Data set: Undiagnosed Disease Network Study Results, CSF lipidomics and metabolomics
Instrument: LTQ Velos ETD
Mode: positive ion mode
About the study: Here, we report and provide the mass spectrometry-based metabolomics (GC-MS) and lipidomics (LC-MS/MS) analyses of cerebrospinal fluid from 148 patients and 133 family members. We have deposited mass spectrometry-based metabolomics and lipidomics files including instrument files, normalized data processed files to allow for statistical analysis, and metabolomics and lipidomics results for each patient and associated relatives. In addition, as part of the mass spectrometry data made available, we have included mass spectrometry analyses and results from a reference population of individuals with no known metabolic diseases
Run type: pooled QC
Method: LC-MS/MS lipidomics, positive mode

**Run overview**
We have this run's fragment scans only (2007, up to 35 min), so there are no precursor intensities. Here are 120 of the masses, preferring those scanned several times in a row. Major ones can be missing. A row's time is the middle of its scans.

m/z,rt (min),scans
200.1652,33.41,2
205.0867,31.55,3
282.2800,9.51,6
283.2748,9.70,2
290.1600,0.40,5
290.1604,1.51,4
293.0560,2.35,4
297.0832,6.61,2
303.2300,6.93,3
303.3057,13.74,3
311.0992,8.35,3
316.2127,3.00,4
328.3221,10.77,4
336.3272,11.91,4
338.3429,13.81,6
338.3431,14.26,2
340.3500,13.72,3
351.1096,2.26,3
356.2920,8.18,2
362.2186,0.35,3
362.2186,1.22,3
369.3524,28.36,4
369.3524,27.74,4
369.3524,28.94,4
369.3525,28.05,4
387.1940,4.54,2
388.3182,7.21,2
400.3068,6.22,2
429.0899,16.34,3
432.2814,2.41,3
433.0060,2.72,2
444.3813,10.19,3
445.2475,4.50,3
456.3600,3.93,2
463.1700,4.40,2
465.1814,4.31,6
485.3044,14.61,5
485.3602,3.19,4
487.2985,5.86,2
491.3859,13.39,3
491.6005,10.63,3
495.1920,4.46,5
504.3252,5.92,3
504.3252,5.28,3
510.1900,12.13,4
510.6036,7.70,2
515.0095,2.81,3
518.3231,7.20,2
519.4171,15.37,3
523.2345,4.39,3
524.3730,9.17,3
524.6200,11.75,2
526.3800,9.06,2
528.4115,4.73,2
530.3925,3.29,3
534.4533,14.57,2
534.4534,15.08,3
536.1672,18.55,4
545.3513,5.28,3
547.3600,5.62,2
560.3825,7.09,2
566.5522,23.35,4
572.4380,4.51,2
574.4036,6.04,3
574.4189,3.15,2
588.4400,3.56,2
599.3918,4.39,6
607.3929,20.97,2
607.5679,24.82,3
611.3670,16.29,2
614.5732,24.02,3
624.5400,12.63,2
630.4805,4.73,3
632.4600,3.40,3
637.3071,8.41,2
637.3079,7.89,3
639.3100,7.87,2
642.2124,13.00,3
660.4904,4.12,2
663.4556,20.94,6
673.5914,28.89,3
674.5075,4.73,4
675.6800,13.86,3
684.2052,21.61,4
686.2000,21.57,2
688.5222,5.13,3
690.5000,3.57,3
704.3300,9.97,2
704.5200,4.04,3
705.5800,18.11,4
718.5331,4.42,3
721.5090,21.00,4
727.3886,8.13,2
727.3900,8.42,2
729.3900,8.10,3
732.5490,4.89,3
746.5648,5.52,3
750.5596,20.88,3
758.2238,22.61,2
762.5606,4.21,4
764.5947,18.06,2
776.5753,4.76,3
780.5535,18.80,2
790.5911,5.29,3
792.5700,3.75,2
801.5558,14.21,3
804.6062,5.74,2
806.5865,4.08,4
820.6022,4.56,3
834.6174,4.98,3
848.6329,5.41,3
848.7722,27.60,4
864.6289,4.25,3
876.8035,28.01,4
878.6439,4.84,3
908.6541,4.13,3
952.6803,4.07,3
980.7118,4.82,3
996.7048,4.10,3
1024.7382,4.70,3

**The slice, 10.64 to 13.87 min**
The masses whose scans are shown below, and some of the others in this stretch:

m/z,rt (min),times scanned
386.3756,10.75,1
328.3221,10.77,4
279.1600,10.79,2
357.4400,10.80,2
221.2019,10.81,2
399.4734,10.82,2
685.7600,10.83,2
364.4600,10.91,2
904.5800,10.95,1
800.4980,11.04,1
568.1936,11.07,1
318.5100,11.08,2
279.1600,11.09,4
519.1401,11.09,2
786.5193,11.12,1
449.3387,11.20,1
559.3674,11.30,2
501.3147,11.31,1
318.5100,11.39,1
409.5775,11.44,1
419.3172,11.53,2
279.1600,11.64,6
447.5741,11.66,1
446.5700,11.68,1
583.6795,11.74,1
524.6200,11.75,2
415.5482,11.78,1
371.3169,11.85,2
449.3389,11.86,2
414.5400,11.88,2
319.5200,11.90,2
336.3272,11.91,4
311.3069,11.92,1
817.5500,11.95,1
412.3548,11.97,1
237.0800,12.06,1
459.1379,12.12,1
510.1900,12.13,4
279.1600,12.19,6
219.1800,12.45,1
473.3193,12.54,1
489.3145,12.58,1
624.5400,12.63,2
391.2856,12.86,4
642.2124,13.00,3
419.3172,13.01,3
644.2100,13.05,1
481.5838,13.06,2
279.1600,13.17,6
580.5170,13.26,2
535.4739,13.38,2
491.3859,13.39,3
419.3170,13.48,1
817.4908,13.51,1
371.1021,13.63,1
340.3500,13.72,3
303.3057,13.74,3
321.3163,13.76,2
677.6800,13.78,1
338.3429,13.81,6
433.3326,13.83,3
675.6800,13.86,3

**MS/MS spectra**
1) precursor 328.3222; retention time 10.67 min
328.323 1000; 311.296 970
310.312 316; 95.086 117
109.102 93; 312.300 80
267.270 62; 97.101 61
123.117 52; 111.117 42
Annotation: Likely NAE 18:0, CCCCCCCCCCCCCCCCCC(=O)NCCO or a close isomer (C20H41NO2, [M+H]+). Estimated probability 0.70.
Peak assignments:
328.323: C20H42NO2+ (precursor)
311.296: C20H39O2+
310.312: C20H40NO+
267.270: C18H35O+
123.117: C9H15+
111.117: C8H15+
109.102: C8H13+
97.101: C7H13+
95.086: C7H11+

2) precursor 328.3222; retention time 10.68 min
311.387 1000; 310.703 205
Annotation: The ion is C20H42NO2+. This scan alone may not settle the call. Some main peaks are unassigned, so the spectrum may be mixed.

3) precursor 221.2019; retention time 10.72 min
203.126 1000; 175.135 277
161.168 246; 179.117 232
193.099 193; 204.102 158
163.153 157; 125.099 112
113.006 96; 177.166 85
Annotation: Best ion formula, uncertain: C14H25N2+. This scan alone may not settle the call.

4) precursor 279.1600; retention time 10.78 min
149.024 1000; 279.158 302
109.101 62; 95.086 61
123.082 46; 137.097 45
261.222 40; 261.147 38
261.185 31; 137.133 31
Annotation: C16H23O4+; most likely C16H22O4 as [M+H]+. No structure assigned. Estimated probability 0.95. Class: Benzene and substituted derivatives.
Peak assignments:
279.158: C16H23O4+ (precursor)
149.024: C8H5O3+
137.097: C9H13O+
123.082: C8H11O+
109.101: C8H13+
95.086: C7H11+

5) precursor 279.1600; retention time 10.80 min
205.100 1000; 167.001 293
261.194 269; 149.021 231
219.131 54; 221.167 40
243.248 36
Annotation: The ion is C16H23O4+. This scan alone may not settle the call.

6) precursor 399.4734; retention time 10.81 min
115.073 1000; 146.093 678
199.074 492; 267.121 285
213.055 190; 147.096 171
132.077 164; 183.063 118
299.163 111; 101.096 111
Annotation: Fragments with one fitting formula: 146.093 C5H12N3O2+, 101.096 C6H13O+.

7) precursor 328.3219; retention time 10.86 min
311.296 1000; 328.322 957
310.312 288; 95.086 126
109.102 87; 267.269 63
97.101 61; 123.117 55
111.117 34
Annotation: Likely NAE 18:0, CCCCCCCCCCCCCCCCCC(=O)NCCO or a close isomer (C20H41NO2, [M+H]+). Estimated probability 0.70. Class: Organonitrogen compounds.
Peak assignments:
328.322: C20H42NO2+ (precursor)
311.296: C20H39O2+
310.312: C20H40NO+
267.269: C18H35O+
123.117: C9H15+
109.102: C8H13+
97.101: C7H13+
95.086: C7H11+

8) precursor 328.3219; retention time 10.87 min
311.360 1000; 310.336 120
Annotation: Best ion formula, uncertain: C20H42NO2+. Some main peaks are unassigned, so the spectrum may be mixed.

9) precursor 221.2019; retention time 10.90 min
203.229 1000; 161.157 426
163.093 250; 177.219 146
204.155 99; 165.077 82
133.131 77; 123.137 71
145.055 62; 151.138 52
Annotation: Best ion formula, uncertain: C14H25N2+. This scan alone may not settle the call.

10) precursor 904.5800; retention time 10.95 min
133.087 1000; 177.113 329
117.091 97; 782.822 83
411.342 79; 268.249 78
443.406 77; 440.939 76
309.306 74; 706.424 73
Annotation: Fragments with one fitting formula: 133.087 C6H13O3+. Commonly read as 133.087 (polyethylene glycol unit), though other structures fit.

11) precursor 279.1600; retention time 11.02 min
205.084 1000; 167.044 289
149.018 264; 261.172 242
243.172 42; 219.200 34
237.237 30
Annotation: Best ion formula, uncertain: C16H23O4+. This scan alone may not settle the call. Some main peaks are unassigned, so the spectrum may be mixed.

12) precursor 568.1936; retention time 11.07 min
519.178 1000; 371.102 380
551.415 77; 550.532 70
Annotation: Likely siloxane background ion. This scan alone may not settle the call. Estimated probability 0.93.

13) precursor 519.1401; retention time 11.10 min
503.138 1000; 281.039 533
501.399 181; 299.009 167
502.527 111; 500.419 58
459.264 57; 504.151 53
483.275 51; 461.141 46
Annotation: Likely siloxane background ion. This scan alone may not settle the call. Estimated probability 0.93.

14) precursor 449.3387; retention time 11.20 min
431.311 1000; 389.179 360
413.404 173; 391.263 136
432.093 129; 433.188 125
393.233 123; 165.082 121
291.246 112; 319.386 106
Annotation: Best ion formula, uncertain: C26H45N2O4+. This scan alone may not settle the call.

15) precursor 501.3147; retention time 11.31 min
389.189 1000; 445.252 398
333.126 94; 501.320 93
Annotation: C30H46O4P+; most likely C30H45O4P as [M+H]+. No structure assigned. Estimated probability 0.78.
Peak assignments:
501.320: C30H46O4P+ (precursor)
445.252: C26H38O4P+
389.189: C22H30O4P+
333.126: C18H22O4P+
Possible structures for C30H45O4P [M+H]+ (probability):
CC1c2cc(C(C)(C)C)cc(C(C)(C)C)c2OP(=O)(O)Oc2c1cc(C(C)(C)C)cc2C(C)(C)C 22%
Cc1c(C(C)(C)C)cc(C(C)(C)C)c2c1-c1c(C)c(C(C)(C)C)cc(C(C)(C)C)c1OP(=O)(O)O2 6%
CC(C)(C)c1cc2c(c(C(C)(C)C)c1)OP(=O)(O)Oc1c(cc(C(C)(C)C)cc1C(C)(C)C)CC2 4%
not listed 68%

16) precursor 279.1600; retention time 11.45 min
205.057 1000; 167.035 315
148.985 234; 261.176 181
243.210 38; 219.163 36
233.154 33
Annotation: The ion is C16H23O4+. This scan alone may not settle the call. Some main peaks are unassigned, so the spectrum may be mixed.

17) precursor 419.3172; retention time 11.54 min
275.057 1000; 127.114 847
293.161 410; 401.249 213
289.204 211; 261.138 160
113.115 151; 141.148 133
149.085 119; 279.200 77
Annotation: The ion is C26H43O4+. This scan alone may not settle the call. Some main peaks are unassigned, so the spectrum may be mixed.

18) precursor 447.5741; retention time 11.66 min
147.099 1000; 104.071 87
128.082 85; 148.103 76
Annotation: Fragments with one fitting formula: 128.082 C5H10N3O+, 104.071 C4H10NO2+.

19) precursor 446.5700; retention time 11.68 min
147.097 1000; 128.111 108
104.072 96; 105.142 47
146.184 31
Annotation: Likely siloxane background ion. This scan alone may not settle the call. Estimated probability 0.93.

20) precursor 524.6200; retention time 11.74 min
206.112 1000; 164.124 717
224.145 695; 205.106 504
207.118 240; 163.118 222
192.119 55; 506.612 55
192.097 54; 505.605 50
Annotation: Likely inorganic or metal-containing ion. This scan alone may not settle the call. Estimated probability 0.78.

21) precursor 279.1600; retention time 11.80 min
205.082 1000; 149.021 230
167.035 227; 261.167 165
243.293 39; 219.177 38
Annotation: C16H23O4+; most likely C16H22O4 as [M+H]+. No structure assigned. Some main peaks are unassigned, so the spectrum may be mixed.

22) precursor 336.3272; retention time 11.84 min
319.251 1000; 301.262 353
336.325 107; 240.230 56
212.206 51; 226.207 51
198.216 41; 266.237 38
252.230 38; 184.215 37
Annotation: The ion is C22H42NO+. This scan alone may not settle the call. Some main peaks are unassigned, so the spectrum may be mixed.

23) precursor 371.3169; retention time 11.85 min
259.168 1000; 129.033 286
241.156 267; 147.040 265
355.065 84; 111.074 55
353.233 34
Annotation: The ion is C22H43O4+. This scan alone may not settle the call. Some main peaks are unassigned, so the spectrum may be mixed.

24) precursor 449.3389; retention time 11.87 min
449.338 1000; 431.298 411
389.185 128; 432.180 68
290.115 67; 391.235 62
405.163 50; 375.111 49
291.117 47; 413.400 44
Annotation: Best ion formula, uncertain: C26H45N2O4+. This scan alone may not settle the call.

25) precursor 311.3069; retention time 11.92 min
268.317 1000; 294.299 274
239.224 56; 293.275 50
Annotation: The ion is C19H39N2O+. This scan alone may not settle the call. Some main peaks are unassigned, so the spectrum may be mixed.

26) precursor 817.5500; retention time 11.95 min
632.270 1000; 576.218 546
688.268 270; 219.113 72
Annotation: Best ion formula, uncertain: C48H73N4O7+. This scan alone may not settle the call. Some main peaks are unassigned, so the spectrum may be mixed.

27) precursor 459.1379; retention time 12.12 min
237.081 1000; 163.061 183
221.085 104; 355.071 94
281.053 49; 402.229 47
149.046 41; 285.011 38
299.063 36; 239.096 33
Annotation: Candidate ion formulas, none certain: C18H27N4O6S2+, score 0.14.

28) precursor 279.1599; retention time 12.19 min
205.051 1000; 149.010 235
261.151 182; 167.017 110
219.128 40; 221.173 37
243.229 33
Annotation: The ion is C16H23O4+. This scan alone may not settle the call. Some main peaks are unassigned, so the spectrum may be mixed.

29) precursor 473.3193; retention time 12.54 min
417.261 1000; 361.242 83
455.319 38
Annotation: Best ion formula, uncertain: C29H46O3P+. This scan alone may not settle the call. Some main peaks are unassigned, so the spectrum may be mixed.

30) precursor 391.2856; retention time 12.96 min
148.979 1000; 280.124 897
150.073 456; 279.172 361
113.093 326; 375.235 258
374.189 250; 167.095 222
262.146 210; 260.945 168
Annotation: Best ion formula, uncertain: C24H39O4+. This scan alone may not settle the call. Some main peaks are unassigned, so the spectrum may be mixed.

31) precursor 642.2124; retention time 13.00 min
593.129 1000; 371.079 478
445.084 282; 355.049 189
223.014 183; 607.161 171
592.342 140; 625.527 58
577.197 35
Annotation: Likely siloxane background ion. This scan alone may not settle the call. Estimated probability 0.93.

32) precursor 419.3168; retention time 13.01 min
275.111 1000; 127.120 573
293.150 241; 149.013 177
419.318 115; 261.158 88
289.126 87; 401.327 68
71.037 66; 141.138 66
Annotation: The ion is C26H43O4+. This scan alone may not settle the call. Some main peaks are unassigned, so the spectrum may be mixed.

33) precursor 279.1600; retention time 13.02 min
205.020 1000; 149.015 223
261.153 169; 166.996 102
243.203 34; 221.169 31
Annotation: The ion is C16H23O4+. This scan alone may not settle the call. Some main peaks are unassigned, so the spectrum may be mixed.

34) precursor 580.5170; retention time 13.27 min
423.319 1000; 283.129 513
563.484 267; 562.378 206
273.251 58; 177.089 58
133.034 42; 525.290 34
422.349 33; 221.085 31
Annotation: Best ion formula, uncertain: C32H70NO7+. This scan alone may not settle the call.

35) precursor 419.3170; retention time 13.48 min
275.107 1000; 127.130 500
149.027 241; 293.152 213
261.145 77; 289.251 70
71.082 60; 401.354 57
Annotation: The ion is C26H43O4+. This scan alone may not settle the call. Some main peaks are unassigned, so the spectrum may be mixed.

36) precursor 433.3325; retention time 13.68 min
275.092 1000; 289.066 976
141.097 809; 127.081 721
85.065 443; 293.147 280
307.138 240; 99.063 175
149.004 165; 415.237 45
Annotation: Best ion formula, uncertain: C27H45O4+. This scan alone may not settle the call. Some main peaks are unassigned, so the spectrum may be mixed.

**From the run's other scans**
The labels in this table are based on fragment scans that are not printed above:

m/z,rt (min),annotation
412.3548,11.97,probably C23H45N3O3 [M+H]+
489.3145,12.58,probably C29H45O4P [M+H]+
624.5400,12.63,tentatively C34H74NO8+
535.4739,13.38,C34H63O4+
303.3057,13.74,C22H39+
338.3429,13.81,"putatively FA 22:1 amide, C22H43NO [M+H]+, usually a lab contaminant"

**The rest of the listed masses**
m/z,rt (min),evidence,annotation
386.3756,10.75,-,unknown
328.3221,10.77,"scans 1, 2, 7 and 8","likely NAE 18:0 or an isomer, C20H41NO2 [M+H]+"
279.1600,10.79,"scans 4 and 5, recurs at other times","probably C16H22O4 [M+H]+ (perhaps background, or a peak's tail)"
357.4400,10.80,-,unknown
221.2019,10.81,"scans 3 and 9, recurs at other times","tentatively C14H25N2+ (perhaps background, or a peak's tail)"
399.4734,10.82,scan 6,unknown
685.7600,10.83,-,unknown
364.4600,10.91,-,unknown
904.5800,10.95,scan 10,unknown
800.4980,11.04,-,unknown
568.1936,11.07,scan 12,probably a siloxane background ion
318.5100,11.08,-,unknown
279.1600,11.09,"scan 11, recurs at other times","tentatively C16H23O4+ (the spectrum may be mixed) (perhaps background, or a peak's tail)"
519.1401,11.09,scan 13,probably a siloxane background ion
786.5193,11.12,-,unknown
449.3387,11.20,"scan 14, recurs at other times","tentatively C26H45N2O4+ (perhaps background, or a peak's tail)"
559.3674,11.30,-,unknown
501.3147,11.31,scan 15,probably C30H45O4P [M+H]+
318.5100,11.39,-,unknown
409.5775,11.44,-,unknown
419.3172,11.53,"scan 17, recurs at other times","probably C26H43O4+ (the spectrum may be mixed) (perhaps background, or a peak's tail)"
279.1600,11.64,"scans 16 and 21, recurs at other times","probably C16H22O4 [M+H]+ (the spectrum may be mixed) (perhaps background, or a peak's tail)"
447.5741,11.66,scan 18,unknown
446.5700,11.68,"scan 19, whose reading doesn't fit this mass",unknown
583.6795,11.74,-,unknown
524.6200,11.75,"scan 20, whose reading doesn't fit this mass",unknown
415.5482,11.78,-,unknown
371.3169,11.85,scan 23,probably C22H43O4+ (the spectrum may be mixed)
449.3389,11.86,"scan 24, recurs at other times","tentatively C26H45N2O4+ (perhaps background, or a peak's tail)"
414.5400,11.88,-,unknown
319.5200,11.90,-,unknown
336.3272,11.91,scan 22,probably C22H42NO+ (the spectrum may be mixed)
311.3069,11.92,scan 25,probably C19H39N2O+ (the spectrum may be mixed)
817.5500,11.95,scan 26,tentatively C48H73N4O7+ (the spectrum may be mixed)
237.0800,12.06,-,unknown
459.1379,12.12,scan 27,unknown
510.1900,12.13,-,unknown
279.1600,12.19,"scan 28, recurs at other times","probably C16H23O4+ (the spectrum may be mixed) (perhaps background, or a peak's tail)"
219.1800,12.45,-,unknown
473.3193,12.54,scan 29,tentatively C29H46O3P+ (the spectrum may be mixed)
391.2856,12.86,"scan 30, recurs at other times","tentatively C24H39O4+ (the spectrum may be mixed) (perhaps background, or a peak's tail)"
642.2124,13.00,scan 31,probably a siloxane background ion
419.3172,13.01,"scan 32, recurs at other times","probably C26H43O4+ (the spectrum may be mixed) (perhaps background, or a peak's tail)"
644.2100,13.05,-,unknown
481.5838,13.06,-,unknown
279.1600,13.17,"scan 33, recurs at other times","probably C16H23O4+ (the spectrum may be mixed) (perhaps background, or a peak's tail)"
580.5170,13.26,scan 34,tentatively C32H70NO7+
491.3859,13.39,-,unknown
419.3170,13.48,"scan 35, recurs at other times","probably C26H43O4+ (the spectrum may be mixed) (perhaps background, or a peak's tail)"
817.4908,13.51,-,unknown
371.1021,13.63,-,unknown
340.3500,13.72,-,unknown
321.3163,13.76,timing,"probably [M+H-NH3]+ of the molecule that gives 338.3429 (putatively FA 22:1 amide), usually a lab contaminant"
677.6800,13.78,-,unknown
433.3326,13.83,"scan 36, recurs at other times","tentatively C27H45O4+ (the spectrum may be mixed) (perhaps background, or a peak's tail)"
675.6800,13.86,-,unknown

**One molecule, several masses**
- At 13.81 min, 2 masses probably come from one molecule, putatively FA 22:1 amide (C22H43NO), usually a lab contaminant: 338.3429 [M+H]+ and 321.3163 [M+H-NH3]+.